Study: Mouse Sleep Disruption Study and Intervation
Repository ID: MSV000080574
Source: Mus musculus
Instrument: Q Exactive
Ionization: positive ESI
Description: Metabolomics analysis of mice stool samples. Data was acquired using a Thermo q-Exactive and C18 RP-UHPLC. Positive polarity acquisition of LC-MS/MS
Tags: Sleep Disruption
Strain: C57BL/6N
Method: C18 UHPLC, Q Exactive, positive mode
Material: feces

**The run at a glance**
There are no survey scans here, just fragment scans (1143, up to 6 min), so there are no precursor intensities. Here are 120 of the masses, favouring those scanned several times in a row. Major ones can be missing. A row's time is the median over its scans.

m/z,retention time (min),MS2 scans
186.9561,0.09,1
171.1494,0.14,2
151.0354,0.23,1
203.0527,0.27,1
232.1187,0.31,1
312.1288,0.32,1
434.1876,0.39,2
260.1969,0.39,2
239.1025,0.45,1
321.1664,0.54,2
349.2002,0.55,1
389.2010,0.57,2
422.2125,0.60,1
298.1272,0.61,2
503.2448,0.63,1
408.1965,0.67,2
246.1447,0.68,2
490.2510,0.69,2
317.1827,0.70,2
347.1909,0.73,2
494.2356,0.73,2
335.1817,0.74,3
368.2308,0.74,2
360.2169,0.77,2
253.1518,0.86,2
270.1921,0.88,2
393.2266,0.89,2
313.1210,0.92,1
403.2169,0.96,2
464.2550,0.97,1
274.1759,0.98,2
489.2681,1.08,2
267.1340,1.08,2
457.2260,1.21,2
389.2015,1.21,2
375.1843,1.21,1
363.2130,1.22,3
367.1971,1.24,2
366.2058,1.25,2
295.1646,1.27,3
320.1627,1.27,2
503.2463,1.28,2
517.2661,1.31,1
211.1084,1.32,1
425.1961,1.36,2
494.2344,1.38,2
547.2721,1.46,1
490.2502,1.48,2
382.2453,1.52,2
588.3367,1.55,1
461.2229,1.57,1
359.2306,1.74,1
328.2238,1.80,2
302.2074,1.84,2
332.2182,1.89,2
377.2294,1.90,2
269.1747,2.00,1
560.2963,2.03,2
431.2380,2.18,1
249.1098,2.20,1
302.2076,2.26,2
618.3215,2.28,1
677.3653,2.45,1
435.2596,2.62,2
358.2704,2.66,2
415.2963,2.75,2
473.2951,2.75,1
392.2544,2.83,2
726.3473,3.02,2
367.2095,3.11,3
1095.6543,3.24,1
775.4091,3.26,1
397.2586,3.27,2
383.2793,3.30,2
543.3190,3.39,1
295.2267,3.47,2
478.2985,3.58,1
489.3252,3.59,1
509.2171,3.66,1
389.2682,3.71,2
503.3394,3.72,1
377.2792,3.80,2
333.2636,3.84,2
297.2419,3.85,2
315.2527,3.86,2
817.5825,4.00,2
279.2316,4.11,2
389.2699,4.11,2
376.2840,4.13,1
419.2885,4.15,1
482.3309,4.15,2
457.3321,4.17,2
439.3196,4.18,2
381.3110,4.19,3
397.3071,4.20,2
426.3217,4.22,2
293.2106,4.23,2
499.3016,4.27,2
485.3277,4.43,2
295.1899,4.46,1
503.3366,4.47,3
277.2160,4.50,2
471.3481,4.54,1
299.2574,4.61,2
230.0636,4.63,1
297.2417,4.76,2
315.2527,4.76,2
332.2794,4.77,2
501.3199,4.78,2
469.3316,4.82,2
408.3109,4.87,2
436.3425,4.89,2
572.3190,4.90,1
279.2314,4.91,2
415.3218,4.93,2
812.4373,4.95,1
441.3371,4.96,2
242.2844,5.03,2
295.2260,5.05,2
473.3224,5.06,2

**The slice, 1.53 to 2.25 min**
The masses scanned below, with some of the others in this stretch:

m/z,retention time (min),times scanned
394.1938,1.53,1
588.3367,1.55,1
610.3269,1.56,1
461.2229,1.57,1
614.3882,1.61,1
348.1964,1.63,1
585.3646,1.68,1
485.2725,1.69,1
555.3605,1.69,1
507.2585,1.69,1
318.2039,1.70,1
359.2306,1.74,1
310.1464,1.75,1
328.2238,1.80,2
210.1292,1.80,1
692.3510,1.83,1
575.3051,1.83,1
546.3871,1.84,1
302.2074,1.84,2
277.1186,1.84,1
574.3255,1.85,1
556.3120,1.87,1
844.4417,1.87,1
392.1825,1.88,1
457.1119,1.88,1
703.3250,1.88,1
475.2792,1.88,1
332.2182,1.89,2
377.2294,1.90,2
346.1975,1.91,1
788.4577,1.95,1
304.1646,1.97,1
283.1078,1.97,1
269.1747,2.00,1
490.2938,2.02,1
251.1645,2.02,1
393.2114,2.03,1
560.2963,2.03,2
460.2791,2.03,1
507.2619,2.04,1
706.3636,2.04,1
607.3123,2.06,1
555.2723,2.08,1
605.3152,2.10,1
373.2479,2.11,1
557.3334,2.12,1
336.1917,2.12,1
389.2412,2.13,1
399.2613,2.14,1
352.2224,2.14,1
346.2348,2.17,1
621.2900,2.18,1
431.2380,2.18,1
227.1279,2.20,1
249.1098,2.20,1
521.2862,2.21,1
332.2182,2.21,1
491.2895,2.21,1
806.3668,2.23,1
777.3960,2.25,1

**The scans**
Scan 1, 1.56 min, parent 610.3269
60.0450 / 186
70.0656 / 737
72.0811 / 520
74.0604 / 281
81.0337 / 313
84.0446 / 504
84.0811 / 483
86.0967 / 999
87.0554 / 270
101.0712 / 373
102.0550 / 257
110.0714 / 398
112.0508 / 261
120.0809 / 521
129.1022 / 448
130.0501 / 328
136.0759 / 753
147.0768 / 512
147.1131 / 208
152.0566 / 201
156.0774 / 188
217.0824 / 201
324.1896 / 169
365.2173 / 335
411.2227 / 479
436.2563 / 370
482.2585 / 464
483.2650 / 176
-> Low-mass fragments fit 147.1131 C6H15N2O2+, 147.0768 C5H11N2O3+, 136.0759 C8H10NO+, 130.0501 C5H8NO3+, 110.0714 C5H8N3+, 102.0550 C4H8NO2+, 101.0712 C4H9N2O+, 87.0554 C3H7N2O+, 86.0967 C5H12N+, 84.0811 C5H10N+, 84.0446 C4H6NO+, 81.0337 C5H5O+, 74.0604 C3H8NO+, 72.0811 C4H10N+, 70.0656 C4H8N+, 60.0450 C2H6NO+. No confident formula. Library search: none.

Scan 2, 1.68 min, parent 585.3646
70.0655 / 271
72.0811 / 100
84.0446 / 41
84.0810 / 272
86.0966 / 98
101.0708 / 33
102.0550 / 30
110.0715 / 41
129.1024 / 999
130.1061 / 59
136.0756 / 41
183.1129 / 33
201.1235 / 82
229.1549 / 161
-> Low-mass fragments fit 86.0966 C5H12N+, 84.0810 C5H10N+, 72.0811 C4H10N+, 70.0655 C4H8N+. Tentative formulas, best first: C30H54N2O7P+ 0.20; C32H49N4O6+ 0.16. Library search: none.

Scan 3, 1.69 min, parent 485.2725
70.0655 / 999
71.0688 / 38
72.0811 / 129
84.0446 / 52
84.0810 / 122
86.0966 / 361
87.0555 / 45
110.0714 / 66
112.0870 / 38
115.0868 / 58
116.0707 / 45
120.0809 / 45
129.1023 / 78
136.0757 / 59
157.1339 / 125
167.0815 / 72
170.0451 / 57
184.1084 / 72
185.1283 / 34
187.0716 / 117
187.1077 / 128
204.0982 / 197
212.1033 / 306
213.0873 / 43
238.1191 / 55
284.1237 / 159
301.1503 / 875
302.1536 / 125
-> Best ion formula, uncertain: C21H37N6O7+. Another ion of the same compound would help confirm this.
Peaks:
70.0655 C4H8N+
72.0811 C4H10N+
84.0446 C4H6NO+
84.0810 C5H10N+
86.0966 C5H12N+
87.0555 C3H7N2O+
110.0714 C5H8N3+
115.0868 C5H11N2O+
116.0707 C5H10NO2+
136.0757 C8H10NO+
157.1339 C8H17N2O+
167.0815 C8H11N2O2+
170.0451 C7H8NO4+
184.1084 C8H14N3O2+
187.0716 C7H11N2O4+
187.1077 C8H15N2O3+
204.0982 C7H14N3O4+
212.1033 C9H14N3O3+
213.0873 C9H13N2O4+
238.1191 C11H16N3O3+
284.1237 C12H18N3O5+
301.1503 C12H21N4O5+

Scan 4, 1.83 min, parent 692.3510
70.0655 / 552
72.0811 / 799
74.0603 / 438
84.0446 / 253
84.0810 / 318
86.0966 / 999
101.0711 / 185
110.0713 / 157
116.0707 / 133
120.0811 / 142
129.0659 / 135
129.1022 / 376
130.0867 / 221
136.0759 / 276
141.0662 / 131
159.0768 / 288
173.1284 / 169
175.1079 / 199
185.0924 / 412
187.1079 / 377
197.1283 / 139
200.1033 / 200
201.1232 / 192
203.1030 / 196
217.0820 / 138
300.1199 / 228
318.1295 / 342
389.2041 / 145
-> Low-mass fragments fit 159.0768 C6H11N2O3+, 141.0662 C6H9N2O2+, 136.0759 C8H10NO+, 130.0867 C6H12NO2+, 129.0659 C5H9N2O2+, 116.0707 C5H10NO2+, 110.0713 C5H8N3+, 101.0711 C4H9N2O+, 86.0966 C5H12N+, 84.0810 C5H10N+, 84.0446 C4H6NO+, 74.0603 C3H8NO+, 72.0811 C4H10N+, 70.0655 C4H8N+. No confident formula. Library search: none.

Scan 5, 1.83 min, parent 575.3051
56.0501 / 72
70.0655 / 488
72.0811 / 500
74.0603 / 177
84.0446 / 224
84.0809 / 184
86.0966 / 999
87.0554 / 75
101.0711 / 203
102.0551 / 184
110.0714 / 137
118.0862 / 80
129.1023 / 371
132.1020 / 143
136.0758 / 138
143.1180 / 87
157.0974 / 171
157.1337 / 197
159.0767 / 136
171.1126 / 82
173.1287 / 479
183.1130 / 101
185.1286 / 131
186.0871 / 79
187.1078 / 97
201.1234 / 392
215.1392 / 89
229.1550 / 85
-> C24H43N6O10+; most likely C24H42N6O10 as [M+H]+. No structure assigned. A better scan would help confirm this.
Peaks:
56.0501 C3H6N+
70.0655 C4H8N+
72.0811 C4H10N+
74.0603 C3H8NO+
84.0446 C4H6NO+
84.0809 C5H10N+
86.0966 C5H12N+
87.0554 C3H7N2O+
101.0711 C4H9N2O+
102.0551 C4H8NO2+
110.0714 C5H8N3+
118.0862 C5H12NO2+
132.1020 C6H14NO2+
136.0758 C8H10NO+
143.1180 C7H15N2O+
157.0974 C7H13N2O2+
157.1337 C8H17N2O+
159.0767 C6H11N2O3+
171.1126 C8H15N2O2+
173.1287 C8H17N2O2+
183.1130 C9H15N2O2+
185.1286 C9H17N2O2+
186.0871 C7H12N3O3+
187.1078 C8H15N2O3+
201.1234 C9H17N2O3+
215.1392 C10H19N2O3+
229.1550 C11H21N2O3+

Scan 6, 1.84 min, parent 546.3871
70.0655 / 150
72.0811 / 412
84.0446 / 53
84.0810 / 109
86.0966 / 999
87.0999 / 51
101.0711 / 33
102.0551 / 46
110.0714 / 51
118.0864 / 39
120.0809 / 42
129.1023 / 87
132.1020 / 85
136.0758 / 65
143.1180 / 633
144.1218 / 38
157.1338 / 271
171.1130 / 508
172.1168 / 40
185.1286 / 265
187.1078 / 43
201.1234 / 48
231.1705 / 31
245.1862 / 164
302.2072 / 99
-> Low-mass fragments fit 157.1338 C8H17N2O+, 86.0966 C5H12N+, 84.0810 C5H10N+, 84.0446 C4H6NO+, 72.0811 C4H10N+, 70.0655 C4H8N+. No confident formula. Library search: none.

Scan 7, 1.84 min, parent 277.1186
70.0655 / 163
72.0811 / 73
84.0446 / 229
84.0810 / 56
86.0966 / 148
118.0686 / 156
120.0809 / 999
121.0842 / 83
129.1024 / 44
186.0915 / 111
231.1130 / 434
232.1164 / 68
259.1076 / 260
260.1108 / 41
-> Tentatively 3-(5-benzyl-3,6-dioxopiperazin-2-yl)propanoic acid, O=C(O)CCC1NC(=O)C(Cc2ccccc2)NC1=O or a related isomer (C14H16N2O4, [M+H]+).
Peaks:
70.0655 C4H8N+
72.0811 C4H10N+
84.0446 C4H6NO+
84.0810 C5H10N+
86.0966 C5H12N+
186.0915 C12H12NO+ (C2H5NO3 lost)
231.1130 C13H15N2O2+ (CH2O2 lost)
259.1076 C14H15N2O3+ (H2O lost)

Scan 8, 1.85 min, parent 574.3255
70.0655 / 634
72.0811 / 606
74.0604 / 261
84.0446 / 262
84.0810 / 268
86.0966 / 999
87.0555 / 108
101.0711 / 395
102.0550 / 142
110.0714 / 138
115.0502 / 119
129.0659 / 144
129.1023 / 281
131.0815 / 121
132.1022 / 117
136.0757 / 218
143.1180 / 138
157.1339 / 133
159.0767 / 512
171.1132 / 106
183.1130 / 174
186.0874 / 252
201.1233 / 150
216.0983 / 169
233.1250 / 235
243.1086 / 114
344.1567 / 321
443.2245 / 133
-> Low-mass fragments fit 159.0767 C6H11N2O3+, 157.1339 C8H17N2O+, 132.1022 C6H14NO2+, 131.0815 C5H11N2O2+, 129.0659 C5H9N2O2+, 115.0502 C4H7N2O2+, 102.0550 C4H8NO2+, 101.0711 C4H9N2O+, 87.0555 C3H7N2O+, 86.0966 C5H12N+, 84.0810 C5H10N+, 84.0446 C4H6NO+, 74.0604 C3H8NO+, 72.0811 C4H10N+, 70.0655 C4H8N+. No confident formula. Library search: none.

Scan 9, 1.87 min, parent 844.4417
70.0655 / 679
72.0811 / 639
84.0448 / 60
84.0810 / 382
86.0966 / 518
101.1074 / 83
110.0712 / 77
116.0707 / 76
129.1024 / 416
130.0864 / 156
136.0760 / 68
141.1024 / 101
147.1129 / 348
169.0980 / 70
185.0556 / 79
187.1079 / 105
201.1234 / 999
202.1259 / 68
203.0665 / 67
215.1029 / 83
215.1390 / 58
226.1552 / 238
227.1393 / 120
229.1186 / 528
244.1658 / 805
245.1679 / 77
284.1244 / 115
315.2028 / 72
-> Low-mass fragments fit 147.1129 C6H15N2O2+, 136.0760 C8H10NO+, 130.0864 C6H12NO2+, 116.0707 C5H10NO2+, 110.0712 C5H8N3+, 101.1074 C5H13N2+, 86.0966 C5H12N+, 84.0810 C5H10N+, 84.0448 C4H6NO+, 72.0811 C4H10N+, 70.0655 C4H8N+. No confident formula. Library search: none.

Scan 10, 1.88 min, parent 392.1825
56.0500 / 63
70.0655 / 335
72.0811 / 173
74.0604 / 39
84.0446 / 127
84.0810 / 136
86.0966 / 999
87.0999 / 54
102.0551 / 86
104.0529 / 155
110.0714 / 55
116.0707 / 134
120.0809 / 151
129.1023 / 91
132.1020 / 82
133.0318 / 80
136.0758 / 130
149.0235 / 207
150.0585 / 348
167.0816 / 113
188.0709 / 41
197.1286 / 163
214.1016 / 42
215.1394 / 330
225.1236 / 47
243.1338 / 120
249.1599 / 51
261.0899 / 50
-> Tentatively Glu-Leu-Met, CSCCC(NC(=O)C(CC(C)C)NC(=O)C(N)CCC(=O)O)C(=O)O or a related isomer (C16H29N3O6S, [M+H]+).
Ranked candidates for C16H29N3O6S [M+H]+:
41% Glu-Leu-Met, CSCCC(NC(=O)C(CC(C)C)NC(=O)C(N)CCC(=O)O)C(=O)O
59% not listed
Peaks:
56.0500 C3H6N+
70.0655 C4H8N+
72.0811 C4H10N+
84.0446 C4H6NO+
84.0810 C5H10N+
86.0966 C5H12N+
102.0551 C4H8NO2+
104.0529 C4H10NS+
110.0714 C5H8N3+
116.0707 C5H10NO2+
132.1020 C6H14NO2+
133.0318 C5H9O2S+
136.0758 C8H10NO+
149.0235 C8H5O3+
150.0585 C5H12NO2S+
167.0816 C8H11N2O2+
188.0709 C11H10NO2+
197.1286 C10H17N2O2+
214.1016 C9H16N3OS+
215.1394 C10H19N2O3+
225.1236 C11H17N2O3+
243.1338 C11H19N2O4+
249.1599 C14H21N2O2+
261.0899 C10H17N2O4S+

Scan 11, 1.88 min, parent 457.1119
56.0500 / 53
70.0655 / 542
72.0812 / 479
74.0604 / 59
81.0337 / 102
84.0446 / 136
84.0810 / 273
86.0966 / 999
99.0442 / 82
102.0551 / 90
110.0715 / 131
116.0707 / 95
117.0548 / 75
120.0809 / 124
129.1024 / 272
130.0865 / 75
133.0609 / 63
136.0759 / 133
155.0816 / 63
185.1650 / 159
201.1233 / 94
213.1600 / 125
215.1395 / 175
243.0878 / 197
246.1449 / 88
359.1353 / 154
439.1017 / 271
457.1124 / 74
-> [M+H]+ of C17H21N4O9P; best candidate, uncertain: flavin mononucleotide, Cc1cc2nc3c(O)nc(=O)nc-3n(CC(O)C(O)C(O)COP(=O)(O)O)c2cc1C.
Ranked candidates for C17H21N4O9P [M+H]+:
60% flavin mononucleotide, Cc1cc2nc3c(O)nc(=O)nc-3n(CC(O)C(O)C(O)COP(=O)(O)O)c2cc1C
14% Cc1cc2nc3c(=O)[nH]c(=O)nc-3n(CC(O)C(OP(=O)(O)O)C(O)CO)c2cc1C
9% Cc1cc2nc3c(=O)[nH]c(=O)nc-3n(CC(O)C(O)C(CO)OP(=O)(O)O)c2cc1C
6% Cc1ccc2c(nc3c(=O)[nH]c(=O)nc-3n2CC(O)C(O)C(O)COP(=O)(O)O)c1C
5% Cc1cc2nc3c(=O)n(P(=O)(O)O)c(=O)nc-3n(CC(O)C(O)C(O)CO)c2cc1C
6% not listed
Peaks:
56.0500 C3H6N+
70.0655 C4H8N+
72.0812 C4H10N+
74.0604 C3H8NO+
81.0337 C5H5O+
84.0446 C4H6NO+
84.0810 C5H10N+
86.0966 C5H12N+
99.0442 C5H7O2+
102.0551 C4H8NO2+
110.0715 C5H8N3+
116.0707 C5H10NO2+
117.0548 C5H9O3+
130.0865 C6H12NO2+
133.0609 C4H9N2O3+
136.0759 C8H10NO+
155.0816 C7H11N2O2+
201.1233 C9H17N2O3+
359.1353 C17H19N4O5+ (H3PO4 lost)
439.1017 C17H20N4O8P+ (H2O lost)
457.1124 C17H22N4O9P+ precursor

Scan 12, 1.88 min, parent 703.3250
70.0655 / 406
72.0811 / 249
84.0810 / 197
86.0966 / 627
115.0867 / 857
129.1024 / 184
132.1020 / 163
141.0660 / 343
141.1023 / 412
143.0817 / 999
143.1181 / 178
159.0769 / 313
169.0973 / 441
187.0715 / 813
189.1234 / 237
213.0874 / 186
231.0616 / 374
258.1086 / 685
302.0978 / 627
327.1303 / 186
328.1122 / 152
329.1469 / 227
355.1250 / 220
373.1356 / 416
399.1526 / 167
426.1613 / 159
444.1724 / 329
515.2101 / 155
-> Low-mass fragments fit 143.1181 C7H15N2O+, 143.0817 C6H11N2O2+, 141.0660 C6H9N2O2+, 115.0867 C5H11N2O+, 86.0966 C5H12N+, 84.0810 C5H10N+, 72.0811 C4H10N+, 70.0655 C4H8N+. No confident formula. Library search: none.

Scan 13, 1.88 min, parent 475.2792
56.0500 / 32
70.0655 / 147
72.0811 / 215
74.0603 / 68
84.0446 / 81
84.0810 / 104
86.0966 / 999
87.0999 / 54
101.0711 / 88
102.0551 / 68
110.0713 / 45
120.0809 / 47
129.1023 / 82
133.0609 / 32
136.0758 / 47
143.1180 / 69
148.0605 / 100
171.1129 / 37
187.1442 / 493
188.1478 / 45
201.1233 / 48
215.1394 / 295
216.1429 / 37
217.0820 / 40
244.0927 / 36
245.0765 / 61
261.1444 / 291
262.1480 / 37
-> C21H39N4O8+; most likely C21H38N4O8 as [M+H]+. No structure assigned.
Peaks:
70.0655 C4H8N+
72.0811 C4H10N+
74.0603 C3H8NO+
84.0446 C4H6NO+
84.0810 C5H10N+
86.0966 C5H12N+
101.0711 C4H9N2O+
102.0551 C4H8NO2+
110.0713 C5H8N3+
136.0758 C8H10NO+
143.1180 C7H15N2O+
148.0605 C5H10NO4+
187.1442 C9H19N2O2+
201.1233 C9H17N2O3+
215.1394 C10H19N2O3+
245.0765 C9H13N2O6+
261.1444 C11H21N2O5+

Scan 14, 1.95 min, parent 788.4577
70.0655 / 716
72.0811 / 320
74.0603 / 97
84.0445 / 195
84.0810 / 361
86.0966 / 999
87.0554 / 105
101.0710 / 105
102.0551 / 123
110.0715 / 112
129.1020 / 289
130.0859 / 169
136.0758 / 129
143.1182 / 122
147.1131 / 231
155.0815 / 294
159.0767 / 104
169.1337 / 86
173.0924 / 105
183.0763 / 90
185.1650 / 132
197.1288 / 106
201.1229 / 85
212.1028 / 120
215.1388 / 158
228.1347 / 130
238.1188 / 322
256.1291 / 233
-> Low-mass fragments fit 173.0924 C7H13N2O3+, 159.0767 C6H11N2O3+, 147.1131 C6H15N2O2+, 143.1182 C7H15N2O+, 102.0551 C4H8NO2+, 101.0710 C4H9N2O+, 87.0554 C3H7N2O+, 86.0966 C5H12N+, 84.0810 C5H10N+, 84.0445 C4H6NO+, 74.0603 C3H8NO+, 72.0811 C4H10N+, 70.0655 C4H8N+. No confident formula. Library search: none.

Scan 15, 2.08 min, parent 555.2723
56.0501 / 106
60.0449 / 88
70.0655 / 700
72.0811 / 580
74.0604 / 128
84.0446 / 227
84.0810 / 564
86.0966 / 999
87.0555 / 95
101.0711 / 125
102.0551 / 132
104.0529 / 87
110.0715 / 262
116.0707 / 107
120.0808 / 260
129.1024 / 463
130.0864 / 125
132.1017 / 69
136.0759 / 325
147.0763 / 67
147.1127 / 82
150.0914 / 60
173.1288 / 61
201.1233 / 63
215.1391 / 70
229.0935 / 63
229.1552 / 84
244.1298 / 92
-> Low-mass fragments fit 147.1127 C6H15N2O2+, 147.0763 C5H11N2O3+, 136.0759 C8H10NO+, 116.0707 C5H10NO2+, 102.0551 C4H8NO2+, 101.0711 C4H9N2O+, 87.0555 C3H7N2O+, 86.0966 C5H12N+, 84.0810 C5H10N+, 84.0446 C4H6NO+, 74.0604 C3H8NO+, 72.0811 C4H10N+, 70.0655 C4H8N+, 60.0449 C2H6NO+, 56.0501 C3H6N+. No confident formula. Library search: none.

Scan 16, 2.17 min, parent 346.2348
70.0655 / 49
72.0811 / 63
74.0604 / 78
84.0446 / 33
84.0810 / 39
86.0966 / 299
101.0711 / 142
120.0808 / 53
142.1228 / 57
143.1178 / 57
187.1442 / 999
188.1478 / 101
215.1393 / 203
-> C16H32N3O5+; most likely C16H31N3O5 as [M+H]+. No structure assigned. Likely class: Polypeptides.
Ranked candidates for C16H31N3O5 [M+H]+:
13% Thr-Ile-Ile, CCC(C)C(NC(=O)C(NC(=O)C(N)C(C)O)C(C)CC)C(=O)O
7% Thr-Ile-Leu, CCC(C)C(NC(=O)C(N)C(C)O)C(=O)NC(CC(C)C)C(=O)O
5% Thr-Leu-Ile, CCC(C)C(NC(=O)C(CC(C)C)NC(=O)C(N)C(C)O)C(=O)O
75% not listed
Peaks:
70.0655 C4H8N+
72.0811 C4H10N+
74.0604 C3H8NO+
86.0966 C5H12N+
101.0711 C4H9N2O+
142.1228 C8H16NO+
143.1178 C7H15N2O+
187.1442 C9H19N2O2+
215.1393 C10H19N2O3+

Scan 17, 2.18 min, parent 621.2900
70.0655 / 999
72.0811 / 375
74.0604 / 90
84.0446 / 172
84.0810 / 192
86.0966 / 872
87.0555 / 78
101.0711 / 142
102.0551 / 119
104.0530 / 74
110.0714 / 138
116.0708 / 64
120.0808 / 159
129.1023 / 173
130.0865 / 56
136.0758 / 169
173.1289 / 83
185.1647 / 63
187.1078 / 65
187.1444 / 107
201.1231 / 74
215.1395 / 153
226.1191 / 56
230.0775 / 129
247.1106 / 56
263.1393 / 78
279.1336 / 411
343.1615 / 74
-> Low-mass fragments fit 130.0865 C6H12NO2+, 116.0708 C5H10NO2+, 102.0551 C4H8NO2+, 101.0711 C4H9N2O+, 87.0555 C3H7N2O+, 86.0966 C5H12N+, 84.0810 C5H10N+, 84.0446 C4H6NO+, 74.0604 C3H8NO+, 72.0811 C4H10N+, 70.0655 C4H8N+. No confident formula. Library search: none.

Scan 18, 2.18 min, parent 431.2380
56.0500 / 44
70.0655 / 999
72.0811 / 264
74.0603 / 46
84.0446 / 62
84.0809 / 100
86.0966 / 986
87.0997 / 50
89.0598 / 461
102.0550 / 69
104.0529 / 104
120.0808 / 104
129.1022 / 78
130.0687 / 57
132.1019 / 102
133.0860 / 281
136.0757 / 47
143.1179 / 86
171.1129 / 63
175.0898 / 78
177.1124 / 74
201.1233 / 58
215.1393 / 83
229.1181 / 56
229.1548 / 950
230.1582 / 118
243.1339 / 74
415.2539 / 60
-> Low-mass fragments fit 102.0550 C4H8NO2+, 89.0598 C4H9O2+, 86.0966 C5H12N+, 84.0809 C5H10N+, 84.0446 C4H6NO+, 72.0811 C4H10N+, 70.0655 C4H8N+. Tentative formulas, best first: C20H35N2O8+ 0.20. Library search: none.

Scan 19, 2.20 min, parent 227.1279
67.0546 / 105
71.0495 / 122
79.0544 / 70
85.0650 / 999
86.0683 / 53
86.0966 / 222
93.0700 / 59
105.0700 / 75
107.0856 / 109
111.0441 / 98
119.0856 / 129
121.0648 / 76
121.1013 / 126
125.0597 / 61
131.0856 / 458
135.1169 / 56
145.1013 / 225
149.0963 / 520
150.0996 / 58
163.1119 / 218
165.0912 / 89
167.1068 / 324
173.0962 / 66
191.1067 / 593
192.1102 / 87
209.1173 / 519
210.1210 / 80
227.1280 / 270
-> Neutral losses: H2O to 209.1173, 2 H2O to 191.1067, C2H4O2 to 167.1068, CH2O2 + H2O to 163.1119. Low-mass fragments fit 135.1169 C10H15+, 121.1013 C9H13+, 119.0856 C9H11+, 107.0856 C8H11+, 105.0700 C8H9+, 93.0700 C7H9+, 86.0966 C5H12N+, 85.0650 C5H9O+, 79.0544 C6H7+, 71.0495 C4H7O+, 67.0546 C5H7+. No confident formula. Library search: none.

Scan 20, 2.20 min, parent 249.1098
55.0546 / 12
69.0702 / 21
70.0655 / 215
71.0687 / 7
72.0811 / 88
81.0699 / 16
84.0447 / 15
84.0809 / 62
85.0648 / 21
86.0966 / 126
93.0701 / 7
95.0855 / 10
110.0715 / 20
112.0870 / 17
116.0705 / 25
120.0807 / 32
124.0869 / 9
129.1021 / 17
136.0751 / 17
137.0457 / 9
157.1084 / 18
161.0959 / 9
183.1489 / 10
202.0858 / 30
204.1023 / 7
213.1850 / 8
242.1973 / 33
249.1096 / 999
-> Low-mass fragments fit 157.1084 C6H13N4O+, 116.0705 C5H10NO2+, 112.0870 C5H10N3+, 86.0966 C5H12N+, 84.0809 C5H10N+, 84.0447 C4H6NO+, 81.0699 C6H9+, 72.0811 C4H10N+, 70.0655 C4H8N+, 69.0702 C5H9+, 55.0546 C4H7+. Tentative formulas, best first: C10H13N6O2+ 0.35. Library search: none.

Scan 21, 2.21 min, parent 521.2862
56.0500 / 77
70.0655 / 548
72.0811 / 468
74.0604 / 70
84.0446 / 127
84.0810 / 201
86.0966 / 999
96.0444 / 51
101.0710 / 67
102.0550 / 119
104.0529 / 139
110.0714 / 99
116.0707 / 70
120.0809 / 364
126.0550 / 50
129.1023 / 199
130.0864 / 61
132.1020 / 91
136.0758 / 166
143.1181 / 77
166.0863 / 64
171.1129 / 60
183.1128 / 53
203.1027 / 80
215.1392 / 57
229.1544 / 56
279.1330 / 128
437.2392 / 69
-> Low-mass fragments fit 143.1181 C7H15N2O+, 130.0864 C6H12NO2+, 116.0707 C5H10NO2+, 102.0550 C4H8NO2+, 101.0710 C4H9N2O+, 86.0966 C5H12N+, 84.0810 C5H10N+, 84.0446 C4H6NO+, 74.0604 C3H8NO+, 72.0811 C4H10N+, 70.0655 C4H8N+, 56.0500 C3H6N+. Tentative formulas, best first: C27H41N2O8+ 0.29. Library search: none.

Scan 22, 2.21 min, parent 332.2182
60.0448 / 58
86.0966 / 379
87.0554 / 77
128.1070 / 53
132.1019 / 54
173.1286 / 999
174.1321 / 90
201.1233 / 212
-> C15H30N3O5+; most likely C15H29N3O5 as [M+H]+. No structure assigned.
Ranked candidates for C15H29N3O5 [M+H]+:
16% Ser-Ile-Ile, CCC(C)C(NC(=O)C(NC(=O)C(N)CO)C(C)CC)C(=O)O
10% Ser-Ile-Leu, CCC(C)C(NC(=O)C(N)CO)C(=O)NC(CC(C)C)C(=O)O
4% Ser-Leu-Leu, CC(C)CC(NC(=O)C(CC(C)C)NC(=O)C(N)CO)C(=O)O
4% Ser-Leu-Ile, CCC(C)C(NC(=O)C(CC(C)C)NC(=O)C(N)CO)C(=O)O
66% not listed
Peaks:
60.0448 C2H6NO+
86.0966 C5H12N+
87.0554 C3H7N2O+
128.1070 C7H14NO+
132.1019 C6H14NO2+
173.1286 C8H17N2O2+
201.1233 C9H17N2O3+

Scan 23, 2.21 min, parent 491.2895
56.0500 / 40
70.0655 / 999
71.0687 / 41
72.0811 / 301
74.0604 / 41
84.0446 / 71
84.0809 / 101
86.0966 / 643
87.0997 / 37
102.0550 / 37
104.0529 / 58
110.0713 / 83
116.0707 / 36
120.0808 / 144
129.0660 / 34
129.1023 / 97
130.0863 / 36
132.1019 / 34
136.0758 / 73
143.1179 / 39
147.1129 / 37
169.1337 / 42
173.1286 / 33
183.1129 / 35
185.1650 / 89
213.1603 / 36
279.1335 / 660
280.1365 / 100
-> Best ion formula, uncertain: C25H39N4O6+. A better scan would help confirm this.
Peaks:
56.0500 C3H6N+
70.0655 C4H8N+
72.0811 C4H10N+
74.0604 C3H8NO+
84.0446 C4H6NO+
84.0809 C5H10N+
86.0966 C5H12N+
110.0713 C5H8N3+
136.0758 C8H10NO+
169.1337 C9H17N2O+
185.1650 C10H21N2O+
279.1335 C14H19N2O4+

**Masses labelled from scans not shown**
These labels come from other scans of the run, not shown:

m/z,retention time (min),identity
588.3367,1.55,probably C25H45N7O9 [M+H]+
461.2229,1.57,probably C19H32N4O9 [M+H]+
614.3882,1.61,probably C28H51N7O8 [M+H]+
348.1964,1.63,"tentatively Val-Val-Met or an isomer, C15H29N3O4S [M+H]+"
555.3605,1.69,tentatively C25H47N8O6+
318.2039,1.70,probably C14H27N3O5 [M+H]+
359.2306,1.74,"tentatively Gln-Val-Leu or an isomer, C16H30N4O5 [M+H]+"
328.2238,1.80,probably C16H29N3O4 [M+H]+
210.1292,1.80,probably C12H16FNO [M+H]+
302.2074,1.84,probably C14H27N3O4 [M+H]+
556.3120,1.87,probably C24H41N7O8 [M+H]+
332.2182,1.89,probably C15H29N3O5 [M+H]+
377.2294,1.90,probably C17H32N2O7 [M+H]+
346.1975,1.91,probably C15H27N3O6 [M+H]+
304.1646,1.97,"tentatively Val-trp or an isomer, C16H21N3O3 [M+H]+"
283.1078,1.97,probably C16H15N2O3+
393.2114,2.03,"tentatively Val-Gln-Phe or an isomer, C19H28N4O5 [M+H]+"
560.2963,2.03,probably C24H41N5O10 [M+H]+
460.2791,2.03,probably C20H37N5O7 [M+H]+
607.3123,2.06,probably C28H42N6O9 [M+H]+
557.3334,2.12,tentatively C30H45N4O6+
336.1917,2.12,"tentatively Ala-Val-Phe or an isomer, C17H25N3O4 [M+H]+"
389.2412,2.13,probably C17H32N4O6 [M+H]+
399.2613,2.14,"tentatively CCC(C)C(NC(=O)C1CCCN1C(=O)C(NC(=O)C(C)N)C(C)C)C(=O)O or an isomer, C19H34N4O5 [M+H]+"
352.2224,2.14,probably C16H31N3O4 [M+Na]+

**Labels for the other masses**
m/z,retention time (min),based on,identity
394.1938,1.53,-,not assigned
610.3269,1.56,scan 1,not assigned
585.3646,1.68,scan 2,not assigned
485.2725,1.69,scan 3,tentatively C21H37N6O7+
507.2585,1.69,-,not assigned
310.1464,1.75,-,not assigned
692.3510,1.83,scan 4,not assigned
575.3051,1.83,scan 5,probably C24H42N6O10 [M+H]+
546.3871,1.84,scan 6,not assigned
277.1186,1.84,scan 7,"tentatively 3-(5-benzyl-3,6-dioxopiperazin-2-yl)propanoic acid or an isomer, C14H16N2O4 [M+H]+"
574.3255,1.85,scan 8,not assigned
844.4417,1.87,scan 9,not assigned
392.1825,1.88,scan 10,"tentatively Glu-Leu-Met or an isomer, C16H29N3O6S [M+H]+"
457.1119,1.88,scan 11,"tentatively flavin mononucleotide, C17H21N4O9P [M+H]+"
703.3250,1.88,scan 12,not assigned
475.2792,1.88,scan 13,probably C21H38N4O8 [M+H]+
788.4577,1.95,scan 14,not assigned
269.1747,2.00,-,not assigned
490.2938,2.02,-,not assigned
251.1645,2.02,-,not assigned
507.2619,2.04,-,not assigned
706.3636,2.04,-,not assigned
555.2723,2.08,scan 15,not assigned
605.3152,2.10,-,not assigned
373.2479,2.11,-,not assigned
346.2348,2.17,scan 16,probably C16H31N3O5 [M+H]+
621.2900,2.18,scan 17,not assigned
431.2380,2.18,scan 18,not assigned
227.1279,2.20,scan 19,not assigned
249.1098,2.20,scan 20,not assigned
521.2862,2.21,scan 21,not assigned
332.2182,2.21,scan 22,probably C15H29N3O5 [M+H]+
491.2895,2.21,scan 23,tentatively C25H39N4O6+
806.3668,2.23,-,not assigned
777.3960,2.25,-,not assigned